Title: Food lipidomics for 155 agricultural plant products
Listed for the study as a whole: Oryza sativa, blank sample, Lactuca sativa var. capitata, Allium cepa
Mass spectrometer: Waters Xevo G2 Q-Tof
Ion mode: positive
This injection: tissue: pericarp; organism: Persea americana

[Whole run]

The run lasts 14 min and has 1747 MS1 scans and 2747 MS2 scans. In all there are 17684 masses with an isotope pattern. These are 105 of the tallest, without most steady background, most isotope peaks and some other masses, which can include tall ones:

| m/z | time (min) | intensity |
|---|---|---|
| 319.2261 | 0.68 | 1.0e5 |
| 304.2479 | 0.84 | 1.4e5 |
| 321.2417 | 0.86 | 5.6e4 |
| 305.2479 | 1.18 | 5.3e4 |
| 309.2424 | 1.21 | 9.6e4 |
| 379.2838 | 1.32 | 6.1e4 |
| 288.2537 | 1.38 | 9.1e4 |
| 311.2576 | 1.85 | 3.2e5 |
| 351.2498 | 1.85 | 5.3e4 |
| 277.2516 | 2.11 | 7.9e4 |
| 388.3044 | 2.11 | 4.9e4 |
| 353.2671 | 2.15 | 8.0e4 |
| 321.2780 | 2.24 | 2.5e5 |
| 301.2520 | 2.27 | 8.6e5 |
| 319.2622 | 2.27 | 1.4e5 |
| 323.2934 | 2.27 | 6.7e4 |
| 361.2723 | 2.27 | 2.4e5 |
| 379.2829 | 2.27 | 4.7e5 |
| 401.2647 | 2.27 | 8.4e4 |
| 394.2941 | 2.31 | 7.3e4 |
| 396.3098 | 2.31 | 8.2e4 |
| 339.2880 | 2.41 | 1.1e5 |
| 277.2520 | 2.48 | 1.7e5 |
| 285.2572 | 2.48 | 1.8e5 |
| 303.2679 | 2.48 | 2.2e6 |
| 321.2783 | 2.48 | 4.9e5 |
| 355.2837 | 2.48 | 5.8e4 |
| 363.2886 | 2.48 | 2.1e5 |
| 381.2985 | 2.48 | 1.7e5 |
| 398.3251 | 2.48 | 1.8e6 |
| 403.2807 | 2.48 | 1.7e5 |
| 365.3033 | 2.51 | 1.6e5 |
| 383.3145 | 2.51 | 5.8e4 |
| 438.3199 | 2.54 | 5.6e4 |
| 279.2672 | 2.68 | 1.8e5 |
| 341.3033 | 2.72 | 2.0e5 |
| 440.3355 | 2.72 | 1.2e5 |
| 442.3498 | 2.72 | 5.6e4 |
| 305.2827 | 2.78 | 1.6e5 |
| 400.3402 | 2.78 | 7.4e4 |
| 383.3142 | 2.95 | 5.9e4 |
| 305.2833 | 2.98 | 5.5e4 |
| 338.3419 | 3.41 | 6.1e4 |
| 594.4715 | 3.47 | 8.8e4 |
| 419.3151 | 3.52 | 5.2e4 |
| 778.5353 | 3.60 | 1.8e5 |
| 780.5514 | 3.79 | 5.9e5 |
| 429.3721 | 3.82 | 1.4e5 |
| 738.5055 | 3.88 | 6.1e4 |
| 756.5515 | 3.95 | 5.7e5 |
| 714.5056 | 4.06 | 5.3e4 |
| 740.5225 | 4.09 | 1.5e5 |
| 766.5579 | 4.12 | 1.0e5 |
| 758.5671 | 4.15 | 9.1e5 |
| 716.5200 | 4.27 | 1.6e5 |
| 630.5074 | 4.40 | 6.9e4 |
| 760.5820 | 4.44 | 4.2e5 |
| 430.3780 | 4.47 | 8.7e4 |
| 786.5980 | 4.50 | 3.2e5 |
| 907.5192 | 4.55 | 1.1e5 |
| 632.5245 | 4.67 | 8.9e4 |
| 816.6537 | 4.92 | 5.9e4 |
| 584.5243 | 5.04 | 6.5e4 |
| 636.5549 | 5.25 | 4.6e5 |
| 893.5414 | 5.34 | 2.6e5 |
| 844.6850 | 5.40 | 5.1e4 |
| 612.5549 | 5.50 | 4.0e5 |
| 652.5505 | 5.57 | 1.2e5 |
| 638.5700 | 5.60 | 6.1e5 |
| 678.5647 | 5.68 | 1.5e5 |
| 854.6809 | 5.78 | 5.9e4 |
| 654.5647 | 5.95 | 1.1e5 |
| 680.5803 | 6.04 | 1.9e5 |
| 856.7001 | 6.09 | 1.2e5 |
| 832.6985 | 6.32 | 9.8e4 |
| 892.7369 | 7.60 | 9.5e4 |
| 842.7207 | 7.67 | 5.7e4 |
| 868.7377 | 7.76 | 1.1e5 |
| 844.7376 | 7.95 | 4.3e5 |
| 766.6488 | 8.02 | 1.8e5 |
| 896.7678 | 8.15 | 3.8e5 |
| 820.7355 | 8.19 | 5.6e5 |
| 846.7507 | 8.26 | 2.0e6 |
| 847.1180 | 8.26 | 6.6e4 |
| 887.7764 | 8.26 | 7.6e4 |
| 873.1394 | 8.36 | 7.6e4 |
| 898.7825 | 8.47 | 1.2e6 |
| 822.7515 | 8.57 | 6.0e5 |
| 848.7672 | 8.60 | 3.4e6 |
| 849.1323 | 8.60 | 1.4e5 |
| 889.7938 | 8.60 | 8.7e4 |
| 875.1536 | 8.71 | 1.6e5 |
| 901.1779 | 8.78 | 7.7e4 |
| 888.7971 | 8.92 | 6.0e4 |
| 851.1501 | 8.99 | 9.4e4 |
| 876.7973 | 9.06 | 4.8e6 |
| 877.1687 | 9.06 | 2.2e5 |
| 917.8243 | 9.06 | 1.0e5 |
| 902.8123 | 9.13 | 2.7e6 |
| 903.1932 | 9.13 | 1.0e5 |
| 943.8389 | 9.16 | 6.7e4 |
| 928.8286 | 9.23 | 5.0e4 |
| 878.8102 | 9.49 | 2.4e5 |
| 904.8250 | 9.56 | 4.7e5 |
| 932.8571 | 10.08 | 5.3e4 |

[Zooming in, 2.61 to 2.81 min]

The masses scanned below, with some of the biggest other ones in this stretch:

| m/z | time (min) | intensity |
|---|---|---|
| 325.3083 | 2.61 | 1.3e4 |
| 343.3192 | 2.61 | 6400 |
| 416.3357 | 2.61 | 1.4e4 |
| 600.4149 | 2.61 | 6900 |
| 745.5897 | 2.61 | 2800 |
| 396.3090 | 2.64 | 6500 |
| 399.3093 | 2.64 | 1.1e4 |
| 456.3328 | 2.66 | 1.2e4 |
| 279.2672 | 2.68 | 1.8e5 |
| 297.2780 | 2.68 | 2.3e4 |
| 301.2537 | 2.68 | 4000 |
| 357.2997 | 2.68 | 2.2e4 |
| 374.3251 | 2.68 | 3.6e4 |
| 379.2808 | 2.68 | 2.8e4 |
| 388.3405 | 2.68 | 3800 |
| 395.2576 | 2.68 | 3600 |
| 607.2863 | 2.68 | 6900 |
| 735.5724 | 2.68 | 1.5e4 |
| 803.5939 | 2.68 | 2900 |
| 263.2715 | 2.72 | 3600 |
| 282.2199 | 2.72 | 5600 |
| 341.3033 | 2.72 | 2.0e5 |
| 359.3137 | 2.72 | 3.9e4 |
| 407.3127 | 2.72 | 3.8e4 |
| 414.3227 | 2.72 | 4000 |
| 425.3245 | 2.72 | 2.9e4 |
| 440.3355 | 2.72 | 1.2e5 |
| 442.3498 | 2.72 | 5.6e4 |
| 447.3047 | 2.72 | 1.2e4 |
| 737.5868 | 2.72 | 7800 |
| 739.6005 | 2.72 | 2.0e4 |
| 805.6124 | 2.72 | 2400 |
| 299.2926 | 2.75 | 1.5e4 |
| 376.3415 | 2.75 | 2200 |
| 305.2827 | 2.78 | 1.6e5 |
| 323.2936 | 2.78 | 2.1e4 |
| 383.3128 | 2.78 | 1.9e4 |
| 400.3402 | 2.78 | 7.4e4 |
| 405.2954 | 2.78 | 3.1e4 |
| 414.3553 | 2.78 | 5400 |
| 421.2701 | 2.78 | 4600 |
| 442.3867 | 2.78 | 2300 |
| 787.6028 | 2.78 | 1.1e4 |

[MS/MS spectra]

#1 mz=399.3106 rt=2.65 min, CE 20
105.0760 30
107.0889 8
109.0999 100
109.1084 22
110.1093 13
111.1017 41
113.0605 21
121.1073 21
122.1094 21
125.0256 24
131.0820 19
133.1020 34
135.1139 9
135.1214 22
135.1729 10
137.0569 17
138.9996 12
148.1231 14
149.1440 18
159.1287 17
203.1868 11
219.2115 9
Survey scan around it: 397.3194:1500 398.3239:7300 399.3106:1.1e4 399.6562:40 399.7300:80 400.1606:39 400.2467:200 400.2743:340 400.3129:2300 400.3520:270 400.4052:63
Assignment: Ion formula probably C23H43O5+. Another ion of the same compound would help confirm this. Some main peaks are unassigned, so the spectrum may be mixed.

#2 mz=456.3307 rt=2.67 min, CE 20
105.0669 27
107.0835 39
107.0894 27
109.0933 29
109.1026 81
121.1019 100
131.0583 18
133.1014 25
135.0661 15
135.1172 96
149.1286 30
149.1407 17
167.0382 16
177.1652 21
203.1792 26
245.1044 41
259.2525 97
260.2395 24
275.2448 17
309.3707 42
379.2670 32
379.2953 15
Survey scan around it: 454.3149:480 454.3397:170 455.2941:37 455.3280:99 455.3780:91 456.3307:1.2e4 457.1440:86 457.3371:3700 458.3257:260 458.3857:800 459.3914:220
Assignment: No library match. No formula scored well. By mass alone: 149.1407 C5H17N4O+, 135.1172 C10H15+, 133.1014 C10H13+, 121.1019 C9H13+.

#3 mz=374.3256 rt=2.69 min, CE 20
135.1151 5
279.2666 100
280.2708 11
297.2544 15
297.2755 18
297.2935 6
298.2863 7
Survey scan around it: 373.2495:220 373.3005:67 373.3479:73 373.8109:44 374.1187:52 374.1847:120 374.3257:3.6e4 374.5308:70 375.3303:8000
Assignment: Ion formula probably C21H44NO4+. Another ion of the same compound would help confirm this. Confidence 0.86.
Assigned peaks:
  279.2666 C19H35O+

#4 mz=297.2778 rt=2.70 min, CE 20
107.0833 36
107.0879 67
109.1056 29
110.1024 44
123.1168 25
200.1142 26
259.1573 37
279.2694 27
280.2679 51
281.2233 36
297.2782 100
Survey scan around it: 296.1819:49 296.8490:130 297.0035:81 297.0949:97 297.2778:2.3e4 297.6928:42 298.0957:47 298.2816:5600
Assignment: Ion formula probably C19H37O2+. Some main peaks are unassigned, so the spectrum may be mixed.

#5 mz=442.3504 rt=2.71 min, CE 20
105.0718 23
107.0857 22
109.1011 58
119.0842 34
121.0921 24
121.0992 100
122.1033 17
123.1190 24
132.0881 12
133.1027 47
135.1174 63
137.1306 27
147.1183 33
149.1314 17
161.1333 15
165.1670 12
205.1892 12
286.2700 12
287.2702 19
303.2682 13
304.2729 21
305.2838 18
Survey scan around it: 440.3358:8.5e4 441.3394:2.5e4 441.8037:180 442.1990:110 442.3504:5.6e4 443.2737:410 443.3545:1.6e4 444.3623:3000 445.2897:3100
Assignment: Composition C25H48NO5+; not identified further. This scan alone may not settle the call. Some main peaks are unassigned, so the spectrum may be mixed.

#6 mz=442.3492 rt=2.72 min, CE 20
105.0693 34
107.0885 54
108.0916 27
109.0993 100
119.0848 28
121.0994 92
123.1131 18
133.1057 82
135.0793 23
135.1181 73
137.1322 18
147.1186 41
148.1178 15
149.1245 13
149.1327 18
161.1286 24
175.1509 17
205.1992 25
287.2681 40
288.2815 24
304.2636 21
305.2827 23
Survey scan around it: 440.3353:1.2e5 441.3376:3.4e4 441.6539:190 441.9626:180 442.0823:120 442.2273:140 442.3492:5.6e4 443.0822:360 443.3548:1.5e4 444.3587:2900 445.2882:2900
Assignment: Composition C25H48NO5+; not identified further. This scan alone may not settle the call. Some main peaks are unassigned, so the spectrum may be mixed.

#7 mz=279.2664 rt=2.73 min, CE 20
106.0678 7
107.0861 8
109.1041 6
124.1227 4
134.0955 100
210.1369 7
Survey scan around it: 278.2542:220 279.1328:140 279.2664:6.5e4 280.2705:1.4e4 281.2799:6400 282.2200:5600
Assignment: Ion formula probably C19H35O+. Another ion of the same compound would help confirm this. Some main peaks are unassigned, so the spectrum may be mixed.

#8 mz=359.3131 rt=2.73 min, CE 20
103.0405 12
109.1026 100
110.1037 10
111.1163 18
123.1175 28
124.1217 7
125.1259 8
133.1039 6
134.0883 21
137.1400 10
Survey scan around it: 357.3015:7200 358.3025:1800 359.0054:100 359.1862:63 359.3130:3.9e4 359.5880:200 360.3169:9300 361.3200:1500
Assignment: Composition C21H43O4+; not identified further. This scan alone may not settle the call.

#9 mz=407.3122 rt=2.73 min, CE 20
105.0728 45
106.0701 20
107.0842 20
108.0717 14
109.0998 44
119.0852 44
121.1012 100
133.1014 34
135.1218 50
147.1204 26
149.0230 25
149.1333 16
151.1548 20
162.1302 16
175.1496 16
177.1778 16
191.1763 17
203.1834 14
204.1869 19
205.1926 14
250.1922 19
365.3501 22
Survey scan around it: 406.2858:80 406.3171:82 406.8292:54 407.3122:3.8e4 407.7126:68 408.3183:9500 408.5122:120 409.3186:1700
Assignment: Composition C25H43O4+; not identified further. This scan alone may not settle the call.

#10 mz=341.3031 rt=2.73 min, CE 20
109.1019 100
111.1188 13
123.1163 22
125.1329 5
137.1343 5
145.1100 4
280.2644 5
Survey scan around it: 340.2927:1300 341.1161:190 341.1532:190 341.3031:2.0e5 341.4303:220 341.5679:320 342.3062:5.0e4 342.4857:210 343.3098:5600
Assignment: Ion formula probably C21H41O3+. Another ion of the same compound would help confirm this. Confidence 0.90.
Assigned peaks:
  109.1019 C8H13+
  123.1163 C9H15+
  125.1329 C9H17+

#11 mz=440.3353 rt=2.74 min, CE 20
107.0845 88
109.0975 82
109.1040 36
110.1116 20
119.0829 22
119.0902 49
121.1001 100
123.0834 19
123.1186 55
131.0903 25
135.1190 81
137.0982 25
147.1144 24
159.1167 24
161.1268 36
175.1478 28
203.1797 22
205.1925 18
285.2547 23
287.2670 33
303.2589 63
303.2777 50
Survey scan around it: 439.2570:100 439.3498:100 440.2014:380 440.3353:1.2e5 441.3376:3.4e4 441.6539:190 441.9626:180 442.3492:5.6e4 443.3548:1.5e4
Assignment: Ion formula probably C25H46NO5+. This scan alone may not settle the call. Some main peaks are unassigned, so the spectrum may be mixed.

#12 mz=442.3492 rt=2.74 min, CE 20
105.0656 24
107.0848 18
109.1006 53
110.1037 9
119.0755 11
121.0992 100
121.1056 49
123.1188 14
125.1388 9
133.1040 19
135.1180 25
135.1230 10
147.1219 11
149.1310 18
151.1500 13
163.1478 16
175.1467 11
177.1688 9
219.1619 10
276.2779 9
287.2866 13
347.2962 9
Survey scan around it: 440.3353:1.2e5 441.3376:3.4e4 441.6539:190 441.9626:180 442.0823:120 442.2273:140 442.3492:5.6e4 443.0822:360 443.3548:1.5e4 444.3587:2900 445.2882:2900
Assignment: Composition C25H48NO5+; not identified further. This scan alone may not settle the call. Some main peaks are unassigned, so the spectrum may be mixed.

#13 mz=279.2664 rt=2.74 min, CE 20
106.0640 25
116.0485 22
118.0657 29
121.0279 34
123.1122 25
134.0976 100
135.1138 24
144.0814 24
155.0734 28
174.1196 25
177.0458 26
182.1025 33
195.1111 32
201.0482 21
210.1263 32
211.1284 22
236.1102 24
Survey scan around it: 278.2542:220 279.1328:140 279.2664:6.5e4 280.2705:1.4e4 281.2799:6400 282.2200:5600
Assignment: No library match. No formula scored well.

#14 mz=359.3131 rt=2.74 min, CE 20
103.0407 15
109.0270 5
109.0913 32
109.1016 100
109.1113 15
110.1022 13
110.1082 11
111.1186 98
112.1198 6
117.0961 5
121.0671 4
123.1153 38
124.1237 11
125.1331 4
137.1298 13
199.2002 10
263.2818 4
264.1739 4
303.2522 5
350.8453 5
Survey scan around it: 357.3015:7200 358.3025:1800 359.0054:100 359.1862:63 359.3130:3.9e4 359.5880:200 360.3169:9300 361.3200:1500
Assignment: Ion formula probably C21H43O4+. Another ion of the same compound would help confirm this. Some main peaks are unassigned, so the spectrum may be mixed.

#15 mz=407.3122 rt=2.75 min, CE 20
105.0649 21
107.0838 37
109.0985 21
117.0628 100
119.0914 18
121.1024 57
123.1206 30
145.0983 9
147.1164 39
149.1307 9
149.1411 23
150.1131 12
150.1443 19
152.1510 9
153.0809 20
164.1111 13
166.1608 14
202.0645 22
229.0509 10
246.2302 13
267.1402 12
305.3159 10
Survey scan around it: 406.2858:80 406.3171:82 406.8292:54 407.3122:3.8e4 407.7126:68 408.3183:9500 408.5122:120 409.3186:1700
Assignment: Ion formula probably C25H43O4+. This scan alone may not settle the call. Some main peaks are unassigned, so the spectrum may be mixed.

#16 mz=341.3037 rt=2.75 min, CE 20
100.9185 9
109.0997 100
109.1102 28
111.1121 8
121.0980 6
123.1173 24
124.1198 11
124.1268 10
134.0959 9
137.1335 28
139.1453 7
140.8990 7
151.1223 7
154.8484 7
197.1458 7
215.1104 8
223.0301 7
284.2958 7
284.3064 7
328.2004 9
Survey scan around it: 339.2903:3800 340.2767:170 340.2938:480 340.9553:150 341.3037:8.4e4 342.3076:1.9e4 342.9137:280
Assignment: Composition C21H41O3+; not identified further.

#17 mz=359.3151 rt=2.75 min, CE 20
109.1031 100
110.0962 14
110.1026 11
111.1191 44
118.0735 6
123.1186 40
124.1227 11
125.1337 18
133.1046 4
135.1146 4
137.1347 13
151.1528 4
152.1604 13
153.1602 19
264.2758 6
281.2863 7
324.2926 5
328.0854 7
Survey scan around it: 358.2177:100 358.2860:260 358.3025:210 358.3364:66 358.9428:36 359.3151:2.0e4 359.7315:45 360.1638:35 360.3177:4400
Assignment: Composition C21H43O4+; not identified further. Another ion of the same compound would help confirm this. Some main peaks are unassigned, so the spectrum may be mixed.

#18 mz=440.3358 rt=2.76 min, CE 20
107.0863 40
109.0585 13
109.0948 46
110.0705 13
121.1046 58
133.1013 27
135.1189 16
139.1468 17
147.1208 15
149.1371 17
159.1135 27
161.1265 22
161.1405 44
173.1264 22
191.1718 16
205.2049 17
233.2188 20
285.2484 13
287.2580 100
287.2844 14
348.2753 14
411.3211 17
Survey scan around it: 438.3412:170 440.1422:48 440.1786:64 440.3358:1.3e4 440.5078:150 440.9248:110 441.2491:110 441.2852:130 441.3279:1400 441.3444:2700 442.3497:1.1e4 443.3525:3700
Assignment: Ion formula probably C25H46NO5+. Some main peaks are unassigned, so the spectrum may be mixed.

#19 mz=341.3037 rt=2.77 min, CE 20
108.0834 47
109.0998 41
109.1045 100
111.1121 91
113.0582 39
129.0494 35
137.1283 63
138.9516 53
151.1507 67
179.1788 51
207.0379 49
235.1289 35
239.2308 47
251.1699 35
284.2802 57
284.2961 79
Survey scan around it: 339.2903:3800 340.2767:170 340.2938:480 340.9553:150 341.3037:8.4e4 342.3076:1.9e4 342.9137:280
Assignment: Ion formula probably C21H41O3+. Some main peaks are unassigned, so the spectrum may be mixed.

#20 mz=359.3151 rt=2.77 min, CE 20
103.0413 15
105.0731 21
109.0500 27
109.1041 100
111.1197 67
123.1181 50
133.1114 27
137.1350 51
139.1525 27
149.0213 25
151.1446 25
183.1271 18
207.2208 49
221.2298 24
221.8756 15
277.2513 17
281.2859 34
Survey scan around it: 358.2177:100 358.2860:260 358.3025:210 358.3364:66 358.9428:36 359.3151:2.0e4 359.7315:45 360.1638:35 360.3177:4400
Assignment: Composition C21H43O4+; not identified further. Some main peaks are unassigned, so the spectrum may be mixed.

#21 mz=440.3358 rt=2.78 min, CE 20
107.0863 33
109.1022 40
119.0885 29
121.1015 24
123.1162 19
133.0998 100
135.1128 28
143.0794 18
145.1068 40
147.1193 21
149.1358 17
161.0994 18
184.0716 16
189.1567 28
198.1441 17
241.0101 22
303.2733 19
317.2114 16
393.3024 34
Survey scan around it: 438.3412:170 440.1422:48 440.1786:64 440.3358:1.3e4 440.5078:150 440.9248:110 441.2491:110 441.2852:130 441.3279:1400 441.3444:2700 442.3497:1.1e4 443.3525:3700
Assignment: Ion formula probably C25H46NO5+.

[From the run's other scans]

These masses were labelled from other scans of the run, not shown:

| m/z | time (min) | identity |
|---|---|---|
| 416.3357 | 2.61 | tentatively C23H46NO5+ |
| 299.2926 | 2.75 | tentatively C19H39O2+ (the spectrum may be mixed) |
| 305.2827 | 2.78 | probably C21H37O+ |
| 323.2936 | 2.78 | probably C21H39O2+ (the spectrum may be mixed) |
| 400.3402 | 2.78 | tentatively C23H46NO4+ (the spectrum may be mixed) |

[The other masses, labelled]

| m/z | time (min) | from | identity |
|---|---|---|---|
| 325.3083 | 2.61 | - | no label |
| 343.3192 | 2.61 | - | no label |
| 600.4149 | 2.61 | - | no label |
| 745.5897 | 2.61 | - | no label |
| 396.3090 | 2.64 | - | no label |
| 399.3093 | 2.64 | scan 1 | tentatively C23H43O5+ (the spectrum may be mixed) |
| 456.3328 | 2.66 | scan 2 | no label |
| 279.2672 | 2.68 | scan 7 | tentatively C19H35O+ (the spectrum may be mixed) |
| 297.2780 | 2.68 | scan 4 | tentatively C19H37O2+ (the spectrum may be mixed) |
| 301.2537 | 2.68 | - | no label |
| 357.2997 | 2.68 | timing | probably [M+H]+ of the molecule that gives 374.3251 (tentatively C21H40O4) |
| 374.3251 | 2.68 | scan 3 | tentatively C21H44NO4+, which with 357.2997, 379.2808, 395.2576 and 735.5724 fits [M+NH4]+ of C21H40O4 |
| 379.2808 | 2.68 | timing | probably [M+Na]+ of the molecule that gives 374.3251 (tentatively C21H40O4) |
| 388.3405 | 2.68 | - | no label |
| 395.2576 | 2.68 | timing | probably [M+K]+ of the molecule that gives 374.3251 (tentatively C21H40O4) |
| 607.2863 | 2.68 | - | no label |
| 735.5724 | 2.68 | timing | probably [2M+Na]+ of the molecule that gives 374.3251 (tentatively C21H40O4) |
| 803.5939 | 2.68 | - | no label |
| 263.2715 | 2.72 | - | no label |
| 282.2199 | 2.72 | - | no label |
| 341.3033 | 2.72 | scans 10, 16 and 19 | tentatively C21H41O3+ |
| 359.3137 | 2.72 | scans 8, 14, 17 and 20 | probably C21H43O4+ |
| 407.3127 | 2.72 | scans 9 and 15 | probably C25H43O4+, in a PEG-type series, so probably a contaminant |
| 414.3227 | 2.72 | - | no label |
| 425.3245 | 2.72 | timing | probably [M+H]+ of the molecule that gives 442.3498 (C25H44O5) |
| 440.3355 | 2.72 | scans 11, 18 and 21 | tentatively C25H46NO5+ (the spectrum may be mixed) |
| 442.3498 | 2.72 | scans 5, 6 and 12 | probably C25H48NO5+ (the spectrum may be mixed), which with 425.3245 and 447.3047 fits [M+NH4]+ of C25H44O5 |
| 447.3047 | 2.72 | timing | probably [M+Na]+ of the molecule that gives 442.3498 (C25H44O5) |
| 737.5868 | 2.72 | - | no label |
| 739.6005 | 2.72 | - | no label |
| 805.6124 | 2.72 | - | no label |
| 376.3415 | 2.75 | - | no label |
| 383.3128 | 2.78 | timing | probably [M+H]+ of the molecule that gives 400.3402 (tentatively C23H42O4) |
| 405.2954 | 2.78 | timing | probably [M+Na]+ of the molecule that gives 400.3402 (tentatively C23H42O4) |
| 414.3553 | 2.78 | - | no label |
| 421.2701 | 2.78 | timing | probably [M+K]+ of the molecule that gives 400.3402 (tentatively C23H42O4) |
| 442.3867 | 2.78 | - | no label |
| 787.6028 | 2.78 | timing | probably [2M+Na]+ of the molecule that gives 400.3402 (tentatively C23H42O4) |

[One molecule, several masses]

- At 2.68 min, 5 masses probably come from one molecule, C21H40O4: 374.3251 [M+NH4]+, 357.2997 [M+H]+, 379.2808 [M+Na]+, 395.2576 [M+K]+ and 735.5724 [2M+Na]+.
- At 2.72 min, 3 masses probably come from one molecule, C25H44O5: 442.3498 [M+NH4]+, 425.3245 [M+H]+ and 447.3047 [M+Na]+.
- At 2.78 min, 5 masses probably come from one molecule, C23H42O4: 400.3402 [M+NH4]+, 383.3128 [M+H]+, 405.2954 [M+Na]+, 421.2701 [M+K]+ and 787.6028 [2M+Na]+.